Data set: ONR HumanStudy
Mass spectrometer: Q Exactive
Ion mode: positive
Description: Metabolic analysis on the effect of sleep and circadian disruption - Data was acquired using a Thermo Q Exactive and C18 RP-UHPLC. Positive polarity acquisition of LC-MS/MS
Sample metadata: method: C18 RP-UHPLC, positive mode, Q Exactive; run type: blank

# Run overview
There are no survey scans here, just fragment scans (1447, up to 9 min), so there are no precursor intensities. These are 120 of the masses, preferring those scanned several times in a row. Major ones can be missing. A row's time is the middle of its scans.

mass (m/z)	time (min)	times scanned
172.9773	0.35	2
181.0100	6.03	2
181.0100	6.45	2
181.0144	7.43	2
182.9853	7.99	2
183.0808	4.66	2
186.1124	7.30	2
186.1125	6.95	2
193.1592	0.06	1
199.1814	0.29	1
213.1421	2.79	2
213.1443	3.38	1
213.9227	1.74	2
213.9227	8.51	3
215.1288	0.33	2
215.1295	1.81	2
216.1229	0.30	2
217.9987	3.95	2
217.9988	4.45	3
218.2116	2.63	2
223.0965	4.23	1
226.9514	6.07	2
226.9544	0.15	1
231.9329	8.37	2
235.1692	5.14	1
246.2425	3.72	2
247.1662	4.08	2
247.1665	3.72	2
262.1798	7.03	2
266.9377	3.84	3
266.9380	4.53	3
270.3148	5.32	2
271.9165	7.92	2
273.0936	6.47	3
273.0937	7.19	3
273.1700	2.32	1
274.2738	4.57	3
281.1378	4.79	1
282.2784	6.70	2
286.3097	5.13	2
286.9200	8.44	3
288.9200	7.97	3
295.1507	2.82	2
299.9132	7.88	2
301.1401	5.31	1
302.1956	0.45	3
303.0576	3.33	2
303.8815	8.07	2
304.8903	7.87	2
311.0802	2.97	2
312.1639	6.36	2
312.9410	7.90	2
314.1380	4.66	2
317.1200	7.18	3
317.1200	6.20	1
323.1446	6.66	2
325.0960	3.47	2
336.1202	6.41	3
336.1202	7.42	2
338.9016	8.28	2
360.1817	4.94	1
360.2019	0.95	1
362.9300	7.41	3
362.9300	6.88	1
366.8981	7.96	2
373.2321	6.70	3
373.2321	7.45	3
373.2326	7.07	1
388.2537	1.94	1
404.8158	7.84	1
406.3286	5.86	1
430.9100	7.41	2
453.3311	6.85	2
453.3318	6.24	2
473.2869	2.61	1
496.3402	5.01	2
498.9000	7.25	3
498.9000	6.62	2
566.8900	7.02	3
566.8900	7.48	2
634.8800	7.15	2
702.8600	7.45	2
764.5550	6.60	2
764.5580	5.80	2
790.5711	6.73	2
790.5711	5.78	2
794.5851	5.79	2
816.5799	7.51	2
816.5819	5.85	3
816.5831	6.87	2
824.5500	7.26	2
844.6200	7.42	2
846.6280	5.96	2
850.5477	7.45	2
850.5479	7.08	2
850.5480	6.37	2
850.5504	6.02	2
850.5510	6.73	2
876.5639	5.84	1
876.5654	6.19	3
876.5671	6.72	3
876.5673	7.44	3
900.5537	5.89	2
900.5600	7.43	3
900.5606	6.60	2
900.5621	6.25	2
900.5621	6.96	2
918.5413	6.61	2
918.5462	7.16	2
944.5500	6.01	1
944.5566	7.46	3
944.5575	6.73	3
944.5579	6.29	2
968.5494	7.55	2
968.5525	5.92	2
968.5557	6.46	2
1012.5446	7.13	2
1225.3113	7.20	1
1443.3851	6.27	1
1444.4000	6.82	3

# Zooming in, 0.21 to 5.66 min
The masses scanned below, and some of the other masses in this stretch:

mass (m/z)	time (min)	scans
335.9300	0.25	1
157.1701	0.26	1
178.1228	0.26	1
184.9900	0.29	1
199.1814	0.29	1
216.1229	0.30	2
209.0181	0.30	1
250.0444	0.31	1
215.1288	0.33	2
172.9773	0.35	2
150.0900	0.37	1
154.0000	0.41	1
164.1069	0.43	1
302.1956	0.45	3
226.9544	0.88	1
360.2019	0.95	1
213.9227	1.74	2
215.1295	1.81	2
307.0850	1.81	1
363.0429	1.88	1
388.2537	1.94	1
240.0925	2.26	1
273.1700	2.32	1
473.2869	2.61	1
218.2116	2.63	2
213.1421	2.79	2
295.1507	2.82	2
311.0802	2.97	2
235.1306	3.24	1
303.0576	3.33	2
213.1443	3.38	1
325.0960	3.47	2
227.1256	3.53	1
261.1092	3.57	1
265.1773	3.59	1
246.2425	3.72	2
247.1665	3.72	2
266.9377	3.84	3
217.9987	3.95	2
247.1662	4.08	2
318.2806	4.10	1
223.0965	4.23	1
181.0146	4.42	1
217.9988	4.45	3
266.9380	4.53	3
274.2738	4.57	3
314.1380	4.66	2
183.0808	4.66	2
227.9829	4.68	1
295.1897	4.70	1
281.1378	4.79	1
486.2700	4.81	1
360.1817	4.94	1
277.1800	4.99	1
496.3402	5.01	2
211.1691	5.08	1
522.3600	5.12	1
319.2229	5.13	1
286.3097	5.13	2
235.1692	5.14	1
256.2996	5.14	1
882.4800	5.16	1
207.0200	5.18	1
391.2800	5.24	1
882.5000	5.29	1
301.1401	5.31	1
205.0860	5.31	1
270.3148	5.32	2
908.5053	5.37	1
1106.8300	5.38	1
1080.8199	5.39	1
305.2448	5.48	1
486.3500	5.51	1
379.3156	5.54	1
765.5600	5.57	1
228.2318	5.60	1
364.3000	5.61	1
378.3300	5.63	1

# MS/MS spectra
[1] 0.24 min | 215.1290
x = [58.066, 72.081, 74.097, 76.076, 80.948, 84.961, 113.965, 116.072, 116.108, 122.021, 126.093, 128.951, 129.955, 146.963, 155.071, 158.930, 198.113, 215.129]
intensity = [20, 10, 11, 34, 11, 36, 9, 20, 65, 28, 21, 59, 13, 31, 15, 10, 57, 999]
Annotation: Unassigned.

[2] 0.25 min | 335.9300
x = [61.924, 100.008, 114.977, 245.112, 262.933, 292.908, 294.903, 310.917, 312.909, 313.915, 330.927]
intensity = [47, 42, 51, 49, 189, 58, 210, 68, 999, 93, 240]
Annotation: Likely inorganic or metal-containing ion. Confidence 0.80.

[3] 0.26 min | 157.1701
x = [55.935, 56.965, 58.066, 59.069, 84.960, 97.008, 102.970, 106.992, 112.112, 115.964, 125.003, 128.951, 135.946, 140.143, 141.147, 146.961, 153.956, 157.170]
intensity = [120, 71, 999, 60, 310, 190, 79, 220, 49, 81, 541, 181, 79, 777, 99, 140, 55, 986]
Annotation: Tentatively 4-Amino-2,2,6,6-tetramethylpyridine, CC1(C)CC(N)CC(C)(C)N1 (C9H20N2, [M+H]+). Confidence 0.65.
Candidates for C9H20N2 [M+H]+, with the chance of each:
  65% 4-Amino-2,2,6,6-tetramethylpyridine, CC1(C)CC(N)CC(C)(C)N1
  35% other
Assigned peaks:
  157.170 precursor
  140.143 C9H18N+ (NH3 lost)
  112.112 C7H14N+ (C2H7N lost)
  58.066 C3H8N+ (C6H13N lost)

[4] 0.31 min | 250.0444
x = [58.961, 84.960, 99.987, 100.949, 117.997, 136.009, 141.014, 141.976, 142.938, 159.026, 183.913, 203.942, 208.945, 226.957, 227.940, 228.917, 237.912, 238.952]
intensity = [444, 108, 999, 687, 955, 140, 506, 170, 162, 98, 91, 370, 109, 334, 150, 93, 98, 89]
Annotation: Likely inorganic or metal-containing ion. Confidence 0.80.

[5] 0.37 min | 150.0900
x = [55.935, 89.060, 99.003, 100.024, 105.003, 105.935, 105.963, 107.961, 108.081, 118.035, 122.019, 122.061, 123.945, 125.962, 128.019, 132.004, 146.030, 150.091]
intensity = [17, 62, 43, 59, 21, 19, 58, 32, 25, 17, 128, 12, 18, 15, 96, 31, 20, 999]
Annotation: Losses from the precursor: C2H2O to 108.081.

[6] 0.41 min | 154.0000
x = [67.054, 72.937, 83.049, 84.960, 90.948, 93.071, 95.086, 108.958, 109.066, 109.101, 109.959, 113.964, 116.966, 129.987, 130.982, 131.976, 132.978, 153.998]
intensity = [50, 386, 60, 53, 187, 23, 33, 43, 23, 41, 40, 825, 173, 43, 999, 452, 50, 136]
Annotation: Likely inorganic or metal-containing ion. Confidence 0.80.

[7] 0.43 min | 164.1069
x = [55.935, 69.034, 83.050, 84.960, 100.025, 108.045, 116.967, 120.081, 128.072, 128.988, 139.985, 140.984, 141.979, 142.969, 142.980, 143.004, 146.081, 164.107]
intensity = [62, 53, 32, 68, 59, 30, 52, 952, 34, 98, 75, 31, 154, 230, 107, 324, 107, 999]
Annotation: Likely formula C10H13NO ([M+H]+, ion C10H14NO+).

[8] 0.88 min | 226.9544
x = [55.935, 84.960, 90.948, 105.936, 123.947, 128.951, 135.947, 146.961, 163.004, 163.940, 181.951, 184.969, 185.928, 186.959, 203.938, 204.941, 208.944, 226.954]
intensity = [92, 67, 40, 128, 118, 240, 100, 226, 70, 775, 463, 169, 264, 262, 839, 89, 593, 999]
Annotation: Likely salt cluster ion. Confidence 0.80.

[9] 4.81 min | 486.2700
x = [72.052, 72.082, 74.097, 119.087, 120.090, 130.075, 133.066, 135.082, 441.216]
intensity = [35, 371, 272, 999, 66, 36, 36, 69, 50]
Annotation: No confident match or formula.

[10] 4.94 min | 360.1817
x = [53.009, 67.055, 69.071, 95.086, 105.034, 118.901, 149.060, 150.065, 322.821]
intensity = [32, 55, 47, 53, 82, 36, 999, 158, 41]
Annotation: Ion formula probably C20H26NO5+. Confidence 0.53.
Assigned peaks:
  149.060 C9H9O2+
  105.034 C7H5O+
  95.086 C7H11+
  69.071 C5H9+
  67.055 C5H7+

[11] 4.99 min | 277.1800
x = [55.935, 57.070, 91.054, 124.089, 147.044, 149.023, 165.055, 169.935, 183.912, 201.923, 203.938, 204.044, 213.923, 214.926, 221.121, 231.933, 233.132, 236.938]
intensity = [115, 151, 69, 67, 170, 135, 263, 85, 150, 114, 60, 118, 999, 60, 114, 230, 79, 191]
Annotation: The ion is C17H25O3+. A better scan would help confirm this. Some main peaks are unassigned, so the spectrum may be mixed.

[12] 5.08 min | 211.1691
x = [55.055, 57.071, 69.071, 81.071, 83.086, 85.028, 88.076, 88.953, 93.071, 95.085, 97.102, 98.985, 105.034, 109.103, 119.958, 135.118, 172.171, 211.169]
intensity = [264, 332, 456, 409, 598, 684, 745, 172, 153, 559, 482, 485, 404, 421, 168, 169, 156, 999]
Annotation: Ion formula probably C13H23O2+. Confidence 0.85.
Assigned peaks:
  211.169 precursor
  135.118 C10H15+ (C3H8O2 lost)
  97.102 C7H13+ (C6H10O2 lost)
  95.085 C7H11+ (C6H12O2 lost)
  93.071 C7H9+ (C6H14O2 lost)
  85.028 C4H5O2+ (C9H18 lost)
  83.086 C6H11+ (C7H12O2 lost)
  81.071 C6H9+ (C7H14O2 lost)
  69.071 C5H9+ (C8H14O2 lost)
  57.071 C4H9+ (C9H14O2 lost)
  55.055 C4H7+ (C9H16O2 lost)

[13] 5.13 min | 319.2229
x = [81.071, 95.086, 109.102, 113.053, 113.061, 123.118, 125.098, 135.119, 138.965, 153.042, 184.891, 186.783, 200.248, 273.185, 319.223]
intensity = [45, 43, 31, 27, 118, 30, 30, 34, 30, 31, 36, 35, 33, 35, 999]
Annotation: The ion is C18H32NaO3+. This ion alone may not settle the call.

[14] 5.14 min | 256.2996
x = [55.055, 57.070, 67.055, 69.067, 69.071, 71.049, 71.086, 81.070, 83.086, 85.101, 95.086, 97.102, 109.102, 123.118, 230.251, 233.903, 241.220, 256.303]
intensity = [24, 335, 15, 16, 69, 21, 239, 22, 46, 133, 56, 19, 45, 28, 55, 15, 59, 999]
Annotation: Formula candidates: C17H38N+ 0.85. If C17H38N+: assigned ions: 97.102 C7H13+, 85.101 C6H13+, 83.086 C6H11+, 71.086 C5H11+, 69.071 C5H9+, 57.070 C4H9+, 55.055 C4H7+.

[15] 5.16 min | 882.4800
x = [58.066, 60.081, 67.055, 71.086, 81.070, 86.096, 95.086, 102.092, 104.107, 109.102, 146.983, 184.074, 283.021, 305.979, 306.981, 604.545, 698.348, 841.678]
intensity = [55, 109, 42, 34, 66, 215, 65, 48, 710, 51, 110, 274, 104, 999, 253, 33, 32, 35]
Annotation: No confident match or formula.

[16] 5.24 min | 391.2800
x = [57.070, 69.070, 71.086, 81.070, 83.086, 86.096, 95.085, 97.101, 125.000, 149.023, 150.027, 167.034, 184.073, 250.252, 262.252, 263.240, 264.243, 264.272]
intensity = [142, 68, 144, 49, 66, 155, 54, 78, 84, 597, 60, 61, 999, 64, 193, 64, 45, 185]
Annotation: Unknown.

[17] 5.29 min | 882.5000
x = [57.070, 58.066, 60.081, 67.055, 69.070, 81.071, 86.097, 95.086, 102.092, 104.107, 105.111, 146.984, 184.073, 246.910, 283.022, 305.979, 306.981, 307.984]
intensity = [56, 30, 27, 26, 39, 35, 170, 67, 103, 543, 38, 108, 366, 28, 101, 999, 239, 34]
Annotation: No confident match or formula.

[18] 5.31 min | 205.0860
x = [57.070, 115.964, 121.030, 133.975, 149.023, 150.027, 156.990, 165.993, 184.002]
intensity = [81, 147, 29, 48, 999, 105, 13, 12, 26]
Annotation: Likely formula C12H12O3 ([M+H]+, ion C12H13O3+). A better scan would help confirm this. Confidence 0.74.
Assigned peaks:
  149.023 C8H5O3+ (C4H8 lost)
  57.070 C4H9+ (C8H4O3 lost)

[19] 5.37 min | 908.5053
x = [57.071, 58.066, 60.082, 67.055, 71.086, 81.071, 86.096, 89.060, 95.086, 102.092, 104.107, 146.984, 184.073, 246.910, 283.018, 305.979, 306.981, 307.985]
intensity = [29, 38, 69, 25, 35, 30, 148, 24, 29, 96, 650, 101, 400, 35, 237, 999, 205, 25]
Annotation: Unknown.

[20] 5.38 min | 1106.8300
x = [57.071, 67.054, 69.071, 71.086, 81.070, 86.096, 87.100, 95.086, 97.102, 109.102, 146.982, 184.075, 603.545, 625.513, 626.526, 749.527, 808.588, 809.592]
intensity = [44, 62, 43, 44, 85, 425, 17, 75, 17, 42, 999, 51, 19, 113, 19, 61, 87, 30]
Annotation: Unknown.

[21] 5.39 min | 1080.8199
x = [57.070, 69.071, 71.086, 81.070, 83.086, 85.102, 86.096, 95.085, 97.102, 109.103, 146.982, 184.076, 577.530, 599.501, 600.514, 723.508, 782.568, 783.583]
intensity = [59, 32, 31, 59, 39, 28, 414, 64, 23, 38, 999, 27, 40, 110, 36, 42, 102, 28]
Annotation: Unassigned.

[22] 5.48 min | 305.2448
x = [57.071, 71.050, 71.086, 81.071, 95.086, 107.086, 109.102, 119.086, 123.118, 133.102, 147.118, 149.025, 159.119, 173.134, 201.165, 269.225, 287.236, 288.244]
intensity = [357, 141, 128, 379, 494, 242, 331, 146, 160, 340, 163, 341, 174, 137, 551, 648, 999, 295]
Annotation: Losses from the precursor: H2O to 287.236, 2 H2O to 269.225. Formula candidates: C20H33O2+ 0.85. If C20H33O2+: fragments: 287.236 C20H31O+, 269.225 C20H29+, 201.165 C15H21+, 147.118 C11H15+, 133.102 C10H13+, 123.118 C9H15+, 119.086 C9H11+, 109.102 C8H13+, 107.086 C8H11+, 95.086 C7H11+, 81.071 C6H9+, 71.086 C5H11+, 71.050 C4H7O+, 57.071 C4H9+. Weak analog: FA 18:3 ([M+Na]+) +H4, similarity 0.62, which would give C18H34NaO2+.

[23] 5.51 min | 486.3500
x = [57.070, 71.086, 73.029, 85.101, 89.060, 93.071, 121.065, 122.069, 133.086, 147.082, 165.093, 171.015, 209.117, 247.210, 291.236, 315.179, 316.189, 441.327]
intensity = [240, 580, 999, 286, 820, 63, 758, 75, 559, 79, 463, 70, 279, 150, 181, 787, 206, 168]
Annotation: Losses from the precursor: CH3NO to 441.327.

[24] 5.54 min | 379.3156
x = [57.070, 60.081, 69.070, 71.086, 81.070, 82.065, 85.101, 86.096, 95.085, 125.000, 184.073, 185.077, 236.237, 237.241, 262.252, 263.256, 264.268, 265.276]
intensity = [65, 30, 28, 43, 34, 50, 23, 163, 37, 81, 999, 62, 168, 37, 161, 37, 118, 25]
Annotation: Not annotated.

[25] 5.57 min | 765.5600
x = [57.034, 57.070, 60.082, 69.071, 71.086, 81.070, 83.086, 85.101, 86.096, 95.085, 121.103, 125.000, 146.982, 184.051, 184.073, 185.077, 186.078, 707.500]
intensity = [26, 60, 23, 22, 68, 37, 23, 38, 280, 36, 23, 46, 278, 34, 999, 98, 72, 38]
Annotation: No confident match or formula.

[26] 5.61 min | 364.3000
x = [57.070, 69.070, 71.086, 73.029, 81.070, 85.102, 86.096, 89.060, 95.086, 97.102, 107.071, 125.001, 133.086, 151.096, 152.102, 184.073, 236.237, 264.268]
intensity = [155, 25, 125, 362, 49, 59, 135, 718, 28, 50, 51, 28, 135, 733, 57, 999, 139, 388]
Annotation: No confident match or formula.

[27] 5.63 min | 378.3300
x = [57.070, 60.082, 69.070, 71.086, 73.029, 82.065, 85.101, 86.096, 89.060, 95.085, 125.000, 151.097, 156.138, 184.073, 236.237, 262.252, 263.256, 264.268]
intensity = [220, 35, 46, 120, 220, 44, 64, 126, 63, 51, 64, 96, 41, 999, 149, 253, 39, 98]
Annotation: No annotation.

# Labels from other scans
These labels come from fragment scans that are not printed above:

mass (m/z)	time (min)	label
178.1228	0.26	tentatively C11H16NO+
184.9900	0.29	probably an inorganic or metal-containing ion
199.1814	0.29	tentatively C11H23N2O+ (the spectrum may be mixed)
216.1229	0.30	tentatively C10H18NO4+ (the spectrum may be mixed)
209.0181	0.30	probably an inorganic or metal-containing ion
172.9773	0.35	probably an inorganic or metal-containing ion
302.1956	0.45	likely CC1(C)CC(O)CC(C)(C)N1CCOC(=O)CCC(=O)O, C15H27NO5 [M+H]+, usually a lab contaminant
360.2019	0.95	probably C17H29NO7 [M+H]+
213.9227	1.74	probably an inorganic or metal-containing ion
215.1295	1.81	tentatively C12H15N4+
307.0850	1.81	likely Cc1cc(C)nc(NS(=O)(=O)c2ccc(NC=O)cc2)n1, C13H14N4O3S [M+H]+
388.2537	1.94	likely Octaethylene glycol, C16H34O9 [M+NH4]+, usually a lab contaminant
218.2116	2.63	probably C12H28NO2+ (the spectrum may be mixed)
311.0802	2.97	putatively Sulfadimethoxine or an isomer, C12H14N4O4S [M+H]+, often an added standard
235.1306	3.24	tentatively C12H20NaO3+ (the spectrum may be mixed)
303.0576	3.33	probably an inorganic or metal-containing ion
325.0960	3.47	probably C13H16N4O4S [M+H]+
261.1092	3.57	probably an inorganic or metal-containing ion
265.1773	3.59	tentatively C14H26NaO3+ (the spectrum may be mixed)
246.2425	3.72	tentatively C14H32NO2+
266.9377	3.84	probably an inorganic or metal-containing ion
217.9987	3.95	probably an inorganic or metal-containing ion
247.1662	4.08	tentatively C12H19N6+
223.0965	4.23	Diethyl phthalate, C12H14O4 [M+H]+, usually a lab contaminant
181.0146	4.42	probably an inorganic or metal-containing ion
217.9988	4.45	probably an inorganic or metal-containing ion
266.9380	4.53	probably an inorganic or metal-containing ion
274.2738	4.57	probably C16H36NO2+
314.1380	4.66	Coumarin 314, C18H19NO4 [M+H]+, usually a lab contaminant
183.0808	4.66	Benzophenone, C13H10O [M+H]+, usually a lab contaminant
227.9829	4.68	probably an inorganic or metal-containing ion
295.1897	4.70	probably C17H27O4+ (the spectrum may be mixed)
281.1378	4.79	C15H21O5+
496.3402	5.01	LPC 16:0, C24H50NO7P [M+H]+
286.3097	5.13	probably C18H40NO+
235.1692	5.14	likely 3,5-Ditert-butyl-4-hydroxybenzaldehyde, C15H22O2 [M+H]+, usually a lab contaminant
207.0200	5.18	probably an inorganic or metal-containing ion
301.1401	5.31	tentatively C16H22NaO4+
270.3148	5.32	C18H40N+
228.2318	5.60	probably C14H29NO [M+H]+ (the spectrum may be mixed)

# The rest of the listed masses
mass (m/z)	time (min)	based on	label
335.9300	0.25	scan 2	probably an inorganic or metal-containing ion
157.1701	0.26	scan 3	tentatively 4-Amino-2,2,6,6-tetramethylpyridine, C9H20N2 [M+H]+, usually a lab contaminant
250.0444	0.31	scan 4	probably an inorganic or metal-containing ion
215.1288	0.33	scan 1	no label
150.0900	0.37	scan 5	no label
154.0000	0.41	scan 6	probably an inorganic or metal-containing ion
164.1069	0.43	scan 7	probably C10H13NO [M+H]+
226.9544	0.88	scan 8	probably a salt cluster ion
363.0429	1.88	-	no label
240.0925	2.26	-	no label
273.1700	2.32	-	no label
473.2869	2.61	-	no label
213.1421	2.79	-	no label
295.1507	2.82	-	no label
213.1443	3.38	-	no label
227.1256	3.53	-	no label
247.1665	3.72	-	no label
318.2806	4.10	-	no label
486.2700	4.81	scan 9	no label
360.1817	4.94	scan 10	tentatively C20H26NO5+
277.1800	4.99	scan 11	probably C17H25O3+ (the spectrum may be mixed)
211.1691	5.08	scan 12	tentatively C13H23O2+
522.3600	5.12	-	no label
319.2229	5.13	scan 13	probably C18H32NaO3+
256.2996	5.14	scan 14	no label
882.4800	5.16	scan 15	no label
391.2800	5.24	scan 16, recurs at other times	no label (perhaps background, or a peak's tail)
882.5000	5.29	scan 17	no label
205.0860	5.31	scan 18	probably C12H12O3 [M+H]+
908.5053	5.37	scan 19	no label
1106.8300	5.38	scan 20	no label
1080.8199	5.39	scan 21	no label
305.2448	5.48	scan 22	no label
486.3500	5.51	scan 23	no label
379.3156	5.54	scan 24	no label
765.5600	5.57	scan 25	no label
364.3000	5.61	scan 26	no label
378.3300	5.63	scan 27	no label